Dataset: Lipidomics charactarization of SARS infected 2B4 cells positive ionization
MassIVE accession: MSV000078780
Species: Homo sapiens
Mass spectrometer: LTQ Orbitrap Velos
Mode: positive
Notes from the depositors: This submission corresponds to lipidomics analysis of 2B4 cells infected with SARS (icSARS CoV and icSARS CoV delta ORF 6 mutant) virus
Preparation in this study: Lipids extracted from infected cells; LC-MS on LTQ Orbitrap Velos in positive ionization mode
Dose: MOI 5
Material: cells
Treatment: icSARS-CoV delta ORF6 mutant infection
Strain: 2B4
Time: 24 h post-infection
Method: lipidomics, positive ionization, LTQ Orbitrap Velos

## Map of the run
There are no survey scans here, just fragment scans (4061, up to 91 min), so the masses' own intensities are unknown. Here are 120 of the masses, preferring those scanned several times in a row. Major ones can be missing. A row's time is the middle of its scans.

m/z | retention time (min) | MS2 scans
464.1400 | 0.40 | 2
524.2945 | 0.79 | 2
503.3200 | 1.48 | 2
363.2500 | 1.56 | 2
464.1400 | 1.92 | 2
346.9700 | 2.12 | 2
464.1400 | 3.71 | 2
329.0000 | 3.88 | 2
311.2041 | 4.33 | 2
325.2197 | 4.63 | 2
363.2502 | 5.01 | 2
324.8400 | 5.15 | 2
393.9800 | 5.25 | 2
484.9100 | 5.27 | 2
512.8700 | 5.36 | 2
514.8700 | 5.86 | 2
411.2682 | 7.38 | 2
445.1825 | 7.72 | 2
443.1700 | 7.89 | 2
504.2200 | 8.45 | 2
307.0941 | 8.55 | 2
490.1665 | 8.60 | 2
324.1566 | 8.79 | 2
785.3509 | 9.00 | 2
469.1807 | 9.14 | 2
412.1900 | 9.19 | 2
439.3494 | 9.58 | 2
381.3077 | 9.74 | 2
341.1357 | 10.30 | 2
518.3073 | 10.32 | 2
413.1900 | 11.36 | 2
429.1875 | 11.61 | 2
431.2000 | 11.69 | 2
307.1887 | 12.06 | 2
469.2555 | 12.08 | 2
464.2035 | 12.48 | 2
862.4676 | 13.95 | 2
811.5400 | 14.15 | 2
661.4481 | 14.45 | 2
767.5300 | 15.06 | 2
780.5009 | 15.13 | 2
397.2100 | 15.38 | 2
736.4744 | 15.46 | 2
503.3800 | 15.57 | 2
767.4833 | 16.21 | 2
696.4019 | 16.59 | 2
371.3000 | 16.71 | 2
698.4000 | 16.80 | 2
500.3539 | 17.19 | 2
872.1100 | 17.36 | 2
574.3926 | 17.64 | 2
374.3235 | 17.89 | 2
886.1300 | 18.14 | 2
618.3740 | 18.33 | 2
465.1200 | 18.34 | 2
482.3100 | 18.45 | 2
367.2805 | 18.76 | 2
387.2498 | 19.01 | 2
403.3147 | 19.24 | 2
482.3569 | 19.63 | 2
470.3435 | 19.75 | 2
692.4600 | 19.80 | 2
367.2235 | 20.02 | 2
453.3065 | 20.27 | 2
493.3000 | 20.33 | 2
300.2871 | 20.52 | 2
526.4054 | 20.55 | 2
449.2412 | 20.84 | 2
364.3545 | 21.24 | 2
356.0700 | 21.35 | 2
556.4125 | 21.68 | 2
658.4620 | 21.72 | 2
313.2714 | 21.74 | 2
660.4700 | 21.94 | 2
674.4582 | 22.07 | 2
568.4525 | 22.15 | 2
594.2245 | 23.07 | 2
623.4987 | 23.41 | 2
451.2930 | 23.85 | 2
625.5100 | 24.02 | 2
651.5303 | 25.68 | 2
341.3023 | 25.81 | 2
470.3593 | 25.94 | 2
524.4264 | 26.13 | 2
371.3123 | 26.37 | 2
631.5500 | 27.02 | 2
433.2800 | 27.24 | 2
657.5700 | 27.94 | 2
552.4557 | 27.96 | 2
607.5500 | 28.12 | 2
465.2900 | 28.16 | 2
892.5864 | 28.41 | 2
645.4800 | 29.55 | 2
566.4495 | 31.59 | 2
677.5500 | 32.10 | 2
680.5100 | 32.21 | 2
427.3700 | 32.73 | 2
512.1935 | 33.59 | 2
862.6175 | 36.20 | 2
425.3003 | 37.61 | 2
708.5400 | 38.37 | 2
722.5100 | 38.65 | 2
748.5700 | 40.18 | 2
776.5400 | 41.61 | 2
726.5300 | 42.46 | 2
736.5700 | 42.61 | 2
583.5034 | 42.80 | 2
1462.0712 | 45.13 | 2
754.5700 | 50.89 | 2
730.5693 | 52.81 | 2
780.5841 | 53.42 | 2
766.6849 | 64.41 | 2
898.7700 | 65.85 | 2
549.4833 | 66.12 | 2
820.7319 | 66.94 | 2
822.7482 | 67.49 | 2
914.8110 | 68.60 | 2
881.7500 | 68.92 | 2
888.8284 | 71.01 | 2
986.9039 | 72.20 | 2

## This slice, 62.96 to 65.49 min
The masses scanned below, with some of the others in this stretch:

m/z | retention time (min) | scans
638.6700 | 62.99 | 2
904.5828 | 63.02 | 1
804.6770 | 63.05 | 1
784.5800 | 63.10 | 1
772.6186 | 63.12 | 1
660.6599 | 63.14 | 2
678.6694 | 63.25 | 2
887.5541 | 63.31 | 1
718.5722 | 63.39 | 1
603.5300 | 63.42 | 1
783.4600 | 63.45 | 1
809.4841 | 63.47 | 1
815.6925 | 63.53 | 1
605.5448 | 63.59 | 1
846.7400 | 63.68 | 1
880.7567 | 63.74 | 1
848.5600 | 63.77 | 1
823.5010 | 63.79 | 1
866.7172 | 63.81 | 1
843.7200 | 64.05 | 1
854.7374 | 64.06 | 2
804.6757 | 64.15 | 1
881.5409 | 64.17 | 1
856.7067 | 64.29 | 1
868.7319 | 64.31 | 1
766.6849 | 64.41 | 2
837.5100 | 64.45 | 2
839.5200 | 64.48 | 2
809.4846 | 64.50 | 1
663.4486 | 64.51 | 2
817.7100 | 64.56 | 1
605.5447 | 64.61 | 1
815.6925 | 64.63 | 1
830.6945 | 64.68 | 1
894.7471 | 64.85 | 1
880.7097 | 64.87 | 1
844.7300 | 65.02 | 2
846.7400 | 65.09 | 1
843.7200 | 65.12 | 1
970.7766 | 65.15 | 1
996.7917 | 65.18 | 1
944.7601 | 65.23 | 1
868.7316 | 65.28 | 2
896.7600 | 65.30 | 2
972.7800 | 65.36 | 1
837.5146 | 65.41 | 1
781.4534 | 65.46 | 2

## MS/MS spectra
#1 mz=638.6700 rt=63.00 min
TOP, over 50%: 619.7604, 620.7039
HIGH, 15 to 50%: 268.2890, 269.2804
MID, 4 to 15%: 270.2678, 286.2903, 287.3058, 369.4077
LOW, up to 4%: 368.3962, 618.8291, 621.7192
Likely inorganic or metal-containing ion. A better scan would help confirm this.

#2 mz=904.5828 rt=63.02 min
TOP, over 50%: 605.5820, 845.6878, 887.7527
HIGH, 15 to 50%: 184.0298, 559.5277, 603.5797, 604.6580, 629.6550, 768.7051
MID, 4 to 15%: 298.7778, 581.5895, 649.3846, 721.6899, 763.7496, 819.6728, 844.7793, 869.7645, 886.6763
Best ion formula, uncertain: C47H87NO13P+.

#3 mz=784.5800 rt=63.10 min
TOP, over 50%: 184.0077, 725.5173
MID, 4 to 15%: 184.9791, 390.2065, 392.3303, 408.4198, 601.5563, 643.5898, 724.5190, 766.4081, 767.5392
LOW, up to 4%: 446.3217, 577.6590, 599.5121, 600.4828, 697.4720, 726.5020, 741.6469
Best ion formula, uncertain: C44H83NO8P+. A better scan would help confirm this.

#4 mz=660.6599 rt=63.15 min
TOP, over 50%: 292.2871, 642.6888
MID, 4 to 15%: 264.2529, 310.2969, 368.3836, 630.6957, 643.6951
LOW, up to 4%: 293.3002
Likely inorganic or metal-containing ion.

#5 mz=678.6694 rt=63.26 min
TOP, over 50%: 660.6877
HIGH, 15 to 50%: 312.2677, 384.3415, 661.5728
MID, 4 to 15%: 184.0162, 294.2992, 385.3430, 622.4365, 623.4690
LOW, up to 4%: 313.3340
The ion is C44H88NO3+. A better scan would help confirm this.

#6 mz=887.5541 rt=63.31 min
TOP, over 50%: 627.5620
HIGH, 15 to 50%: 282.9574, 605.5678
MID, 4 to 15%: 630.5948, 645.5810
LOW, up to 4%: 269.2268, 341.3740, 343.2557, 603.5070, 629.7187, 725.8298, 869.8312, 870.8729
Best ion formula, uncertain: C47H84O13P+. A better scan would help confirm this.

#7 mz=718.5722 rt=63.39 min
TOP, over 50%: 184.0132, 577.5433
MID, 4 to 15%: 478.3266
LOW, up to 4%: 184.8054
Best ion formula, uncertain: C40H81NO7P+. A better scan would help confirm this.

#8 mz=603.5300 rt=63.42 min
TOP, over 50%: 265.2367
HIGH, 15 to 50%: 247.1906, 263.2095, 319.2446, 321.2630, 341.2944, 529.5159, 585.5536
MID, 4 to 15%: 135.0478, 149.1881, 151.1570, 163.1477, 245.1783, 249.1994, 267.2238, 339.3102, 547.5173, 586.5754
Best ion formula, uncertain: C39H71O4+.

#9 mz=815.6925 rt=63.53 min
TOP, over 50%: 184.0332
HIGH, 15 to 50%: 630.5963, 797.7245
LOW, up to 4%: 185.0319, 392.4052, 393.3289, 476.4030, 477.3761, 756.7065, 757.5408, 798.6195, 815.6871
Best ion formula, uncertain: C47H96N2O6P+. A better scan would help confirm this. Much of the strong signal is not assigned to this ion.

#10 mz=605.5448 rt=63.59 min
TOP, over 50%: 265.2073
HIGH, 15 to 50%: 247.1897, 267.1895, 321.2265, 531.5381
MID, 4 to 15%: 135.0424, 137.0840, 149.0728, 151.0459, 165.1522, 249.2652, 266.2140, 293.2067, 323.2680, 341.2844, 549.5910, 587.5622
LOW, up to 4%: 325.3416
Best ion formula, uncertain: C39H73O4+. A better scan would help confirm this.

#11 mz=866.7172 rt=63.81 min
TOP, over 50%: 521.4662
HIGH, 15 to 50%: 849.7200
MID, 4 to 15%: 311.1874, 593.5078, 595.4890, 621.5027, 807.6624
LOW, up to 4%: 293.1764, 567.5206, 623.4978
Ion C55H96NO6+, likely [M+NH4]+ of C55H92O6; structure open. A better scan would help confirm this.
Peak assignments:
  621.5027 C38H69O6+
  595.4890 C36H67O6+
  593.5078 C37H69O5+
  521.4662 C37H61O+

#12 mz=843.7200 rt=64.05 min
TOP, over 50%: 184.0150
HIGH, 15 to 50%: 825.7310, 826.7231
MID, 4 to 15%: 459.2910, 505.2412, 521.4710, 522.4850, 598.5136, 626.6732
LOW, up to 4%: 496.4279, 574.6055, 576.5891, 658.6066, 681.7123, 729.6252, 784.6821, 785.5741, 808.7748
Best ion formula, uncertain: C53H96NO6+. What was isolated is the M+1 isotope of that ion.

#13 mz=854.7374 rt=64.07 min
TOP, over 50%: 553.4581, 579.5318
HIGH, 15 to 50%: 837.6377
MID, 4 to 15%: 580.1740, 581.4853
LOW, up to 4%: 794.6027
Best ion formula, uncertain: C51H100NO8+.
Peak assignments:
  579.5318 C37H71O4+

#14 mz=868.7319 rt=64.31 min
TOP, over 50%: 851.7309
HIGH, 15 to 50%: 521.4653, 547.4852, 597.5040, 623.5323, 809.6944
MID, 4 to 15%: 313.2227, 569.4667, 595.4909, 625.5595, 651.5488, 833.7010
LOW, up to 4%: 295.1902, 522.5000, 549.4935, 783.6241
Best ion formula, uncertain: C55H98NO6+. A better scan would help confirm this.
Peak assignments:
  851.7309 C55H97NO5+•
  809.6944 C53H93O5+
  651.5488 C40H75O6+
  597.5040 C36H69O6+
  547.4852 C39H63O+

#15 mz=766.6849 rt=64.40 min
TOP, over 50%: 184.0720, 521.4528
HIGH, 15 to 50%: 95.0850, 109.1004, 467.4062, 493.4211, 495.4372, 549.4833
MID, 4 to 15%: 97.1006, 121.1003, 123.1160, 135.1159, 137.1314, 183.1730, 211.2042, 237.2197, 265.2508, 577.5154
Level 3: TG 44:1 | C47H88O6 | [M+NH4]+. Sum composition; the individual chains are not resolved.
Peak assignments:
  577.5154 C37H69O4+
  549.4833 C35H65O4+
  521.4528 C33H61O4+
  495.4372 C31H59O4+
  493.4211 C31H57O4+
  467.4062 C29H55O4+
  265.2508 C18H33O+
  237.2197 C16H29O+
  211.2042 C14H27O+
  183.1730 C12H23O+
  137.1314 C10H17+
  135.1159 C10H15+
  123.1160 C9H15+
  121.1003 C9H13+
  109.1004 C8H13+
  97.1006 C7H13+
  95.0850 C7H11+

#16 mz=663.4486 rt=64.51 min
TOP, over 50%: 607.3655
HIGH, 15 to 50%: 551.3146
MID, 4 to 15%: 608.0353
The ion is C42H64O4P+. A better scan would help confirm this. Much of the strong signal is not assigned to this ion.

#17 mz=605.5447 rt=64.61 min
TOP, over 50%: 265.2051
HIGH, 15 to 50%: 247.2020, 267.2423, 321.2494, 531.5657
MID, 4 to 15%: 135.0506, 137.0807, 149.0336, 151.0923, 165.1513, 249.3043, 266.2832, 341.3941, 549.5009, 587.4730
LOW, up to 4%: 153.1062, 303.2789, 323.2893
The ion is C39H73O4+. A better scan would help confirm this.

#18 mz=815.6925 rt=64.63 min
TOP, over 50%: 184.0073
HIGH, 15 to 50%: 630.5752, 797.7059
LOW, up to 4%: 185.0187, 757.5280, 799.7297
Best ion formula, uncertain: C47H96N2O6P+. A better scan would help confirm this.

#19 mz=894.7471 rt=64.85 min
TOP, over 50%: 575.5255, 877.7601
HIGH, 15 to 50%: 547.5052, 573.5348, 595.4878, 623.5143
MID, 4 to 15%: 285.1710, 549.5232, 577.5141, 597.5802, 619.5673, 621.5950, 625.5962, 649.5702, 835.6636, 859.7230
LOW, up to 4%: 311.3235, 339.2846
Best ion formula, uncertain: C57H100NO6+.

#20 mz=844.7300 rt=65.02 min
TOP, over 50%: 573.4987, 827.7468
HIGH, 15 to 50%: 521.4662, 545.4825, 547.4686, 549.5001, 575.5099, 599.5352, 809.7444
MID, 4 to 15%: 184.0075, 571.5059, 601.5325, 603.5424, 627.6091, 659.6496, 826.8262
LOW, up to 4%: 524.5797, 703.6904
Best ion formula, uncertain: C53H98NO6+.

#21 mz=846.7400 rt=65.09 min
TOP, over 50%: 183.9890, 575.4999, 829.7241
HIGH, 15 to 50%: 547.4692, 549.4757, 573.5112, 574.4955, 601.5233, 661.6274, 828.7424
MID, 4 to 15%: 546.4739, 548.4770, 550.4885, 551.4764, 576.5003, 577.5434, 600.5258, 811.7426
Best ion formula, uncertain: C53H98NO6+. What was isolated is the M+2 isotope of that ion.

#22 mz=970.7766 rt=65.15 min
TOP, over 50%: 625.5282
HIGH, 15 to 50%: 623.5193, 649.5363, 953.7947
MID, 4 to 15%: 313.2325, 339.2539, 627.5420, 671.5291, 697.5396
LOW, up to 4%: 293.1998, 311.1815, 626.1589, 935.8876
Best ion formula, uncertain: C63H104NO6+.
Peak assignments:
  697.5396 C47H71NO3+•
  649.5363 C40H73O6+
  625.5282 C45H69O+
  623.5193 C38H71O6+

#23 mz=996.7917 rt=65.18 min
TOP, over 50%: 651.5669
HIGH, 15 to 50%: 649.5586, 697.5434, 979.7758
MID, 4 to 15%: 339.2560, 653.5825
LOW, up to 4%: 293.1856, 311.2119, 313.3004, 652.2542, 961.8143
Best ion formula, uncertain: C65H106NO6+.
Peak assignments:
  653.5825 C44H77O3+
  651.5669 C44H75O3+
  649.5586 C40H75NO5+•

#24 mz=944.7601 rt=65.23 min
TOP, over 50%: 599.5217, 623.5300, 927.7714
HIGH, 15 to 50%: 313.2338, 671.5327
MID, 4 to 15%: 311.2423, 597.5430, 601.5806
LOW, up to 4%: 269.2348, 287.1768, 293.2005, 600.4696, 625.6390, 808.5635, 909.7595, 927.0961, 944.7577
Best ion formula, uncertain: C61H102NO6+. A better scan would help confirm this.

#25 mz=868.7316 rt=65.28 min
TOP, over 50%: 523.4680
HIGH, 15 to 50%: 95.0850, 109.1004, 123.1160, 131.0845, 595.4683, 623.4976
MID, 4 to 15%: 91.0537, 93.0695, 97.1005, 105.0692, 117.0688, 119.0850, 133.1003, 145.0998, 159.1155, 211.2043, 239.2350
Level 3: TG 52:6 | C55H94O6 | [M+NH4]+. Sum composition; the individual chains are not resolved.
Peak assignments:
  623.4976 C41H67O4+
  595.4683 C39H63O4+
  523.4680 C33H63O4+
  239.2350 C16H31O+
  211.2043 C14H27O+
  159.1155 C12H15+
  145.0998 C11H13+
  133.1003 C10H13+
  131.0845 C10H11+
  123.1160 C9H15+
  119.0850 C9H11+
  117.0688 C9H9+
  109.1004 C8H13+
  105.0692 C8H9+
  97.1005 C7H13+
  95.0850 C7H11+
  93.0695 C7H9+
  91.0537 C7H7+

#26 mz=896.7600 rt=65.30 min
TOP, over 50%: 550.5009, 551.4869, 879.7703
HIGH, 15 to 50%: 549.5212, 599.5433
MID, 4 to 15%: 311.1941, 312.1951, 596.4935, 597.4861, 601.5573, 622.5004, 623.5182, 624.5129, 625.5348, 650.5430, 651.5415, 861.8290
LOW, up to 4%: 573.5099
Best ion formula, uncertain: C57H102NO6+. A better scan would help confirm this.

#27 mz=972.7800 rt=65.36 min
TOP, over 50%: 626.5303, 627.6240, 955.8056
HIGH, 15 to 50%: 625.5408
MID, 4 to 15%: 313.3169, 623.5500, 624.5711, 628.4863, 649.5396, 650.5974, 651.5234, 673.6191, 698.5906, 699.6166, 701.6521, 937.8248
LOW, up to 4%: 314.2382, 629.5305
Best ion formula, uncertain: C63H104NO6+. What was isolated is the M+2 isotope of that ion.

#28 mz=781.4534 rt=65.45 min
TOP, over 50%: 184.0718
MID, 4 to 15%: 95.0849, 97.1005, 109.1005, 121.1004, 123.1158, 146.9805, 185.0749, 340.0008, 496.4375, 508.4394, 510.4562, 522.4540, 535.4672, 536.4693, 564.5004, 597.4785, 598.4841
Small ions: 123.1158 C9H15+, 109.1005 C8H13+, 97.1005 C7H13+, 95.0849 C7H11+. No confident formula. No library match.

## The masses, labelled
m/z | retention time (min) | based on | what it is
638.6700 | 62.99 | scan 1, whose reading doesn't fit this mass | unknown
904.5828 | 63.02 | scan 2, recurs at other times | tentatively C47H87NO13P+ (perhaps background, or a peak's tail)
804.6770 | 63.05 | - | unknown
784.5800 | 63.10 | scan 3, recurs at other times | tentatively C44H83NO8P+ (perhaps background, or a peak's tail)
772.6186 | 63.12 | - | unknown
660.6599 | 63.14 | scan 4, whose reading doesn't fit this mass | unknown
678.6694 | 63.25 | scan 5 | probably C44H88NO3+
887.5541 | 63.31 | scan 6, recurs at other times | tentatively C47H84O13P+ (perhaps background, or a peak's tail)
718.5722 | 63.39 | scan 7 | tentatively C40H81NO7P+
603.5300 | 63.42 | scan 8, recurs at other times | tentatively C39H71O4+ (perhaps background, or a peak's tail)
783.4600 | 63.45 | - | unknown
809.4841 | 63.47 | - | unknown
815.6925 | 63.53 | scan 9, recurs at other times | tentatively C47H96N2O6P+ (the spectrum may be mixed) (perhaps background, or a peak's tail)
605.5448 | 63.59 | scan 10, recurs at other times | tentatively C39H73O4+ (perhaps background, or a peak's tail)
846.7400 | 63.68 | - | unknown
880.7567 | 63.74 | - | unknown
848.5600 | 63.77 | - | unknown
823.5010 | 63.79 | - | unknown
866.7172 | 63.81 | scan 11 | probably C55H92O6 [M+NH4]+
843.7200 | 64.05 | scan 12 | perhaps an isotope peak of C53H96NO6+
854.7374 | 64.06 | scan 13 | tentatively C51H100NO8+
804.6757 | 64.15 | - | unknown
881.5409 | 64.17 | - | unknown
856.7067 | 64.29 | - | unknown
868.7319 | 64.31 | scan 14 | tentatively C55H98NO6+
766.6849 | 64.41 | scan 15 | TG 44:1, C47H88O6 [M+NH4]+
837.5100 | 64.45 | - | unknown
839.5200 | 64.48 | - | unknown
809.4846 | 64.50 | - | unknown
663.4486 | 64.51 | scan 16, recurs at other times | probably C42H64O4P+ (the spectrum may be mixed) (perhaps background, or a peak's tail)
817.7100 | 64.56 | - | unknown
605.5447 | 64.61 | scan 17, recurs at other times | probably C39H73O4+ (perhaps background, or a peak's tail)
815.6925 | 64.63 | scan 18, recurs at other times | tentatively C47H96N2O6P+ (perhaps background, or a peak's tail)
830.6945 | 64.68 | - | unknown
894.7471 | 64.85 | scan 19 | tentatively C57H100NO6+
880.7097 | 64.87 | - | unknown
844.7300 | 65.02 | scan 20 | tentatively C53H98NO6+
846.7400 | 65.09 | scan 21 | perhaps an isotope peak of C53H98NO6+
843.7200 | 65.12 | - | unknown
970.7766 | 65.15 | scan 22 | tentatively C63H104NO6+
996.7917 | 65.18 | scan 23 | tentatively C65H106NO6+
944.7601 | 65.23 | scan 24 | tentatively C61H102NO6+
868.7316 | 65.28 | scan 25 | TG 52:6, C55H94O6 [M+NH4]+
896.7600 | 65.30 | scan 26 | tentatively C57H102NO6+
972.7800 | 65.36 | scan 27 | perhaps an isotope peak of C63H104NO6+
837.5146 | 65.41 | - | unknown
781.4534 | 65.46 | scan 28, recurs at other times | unknown (perhaps background, or a peak's tail)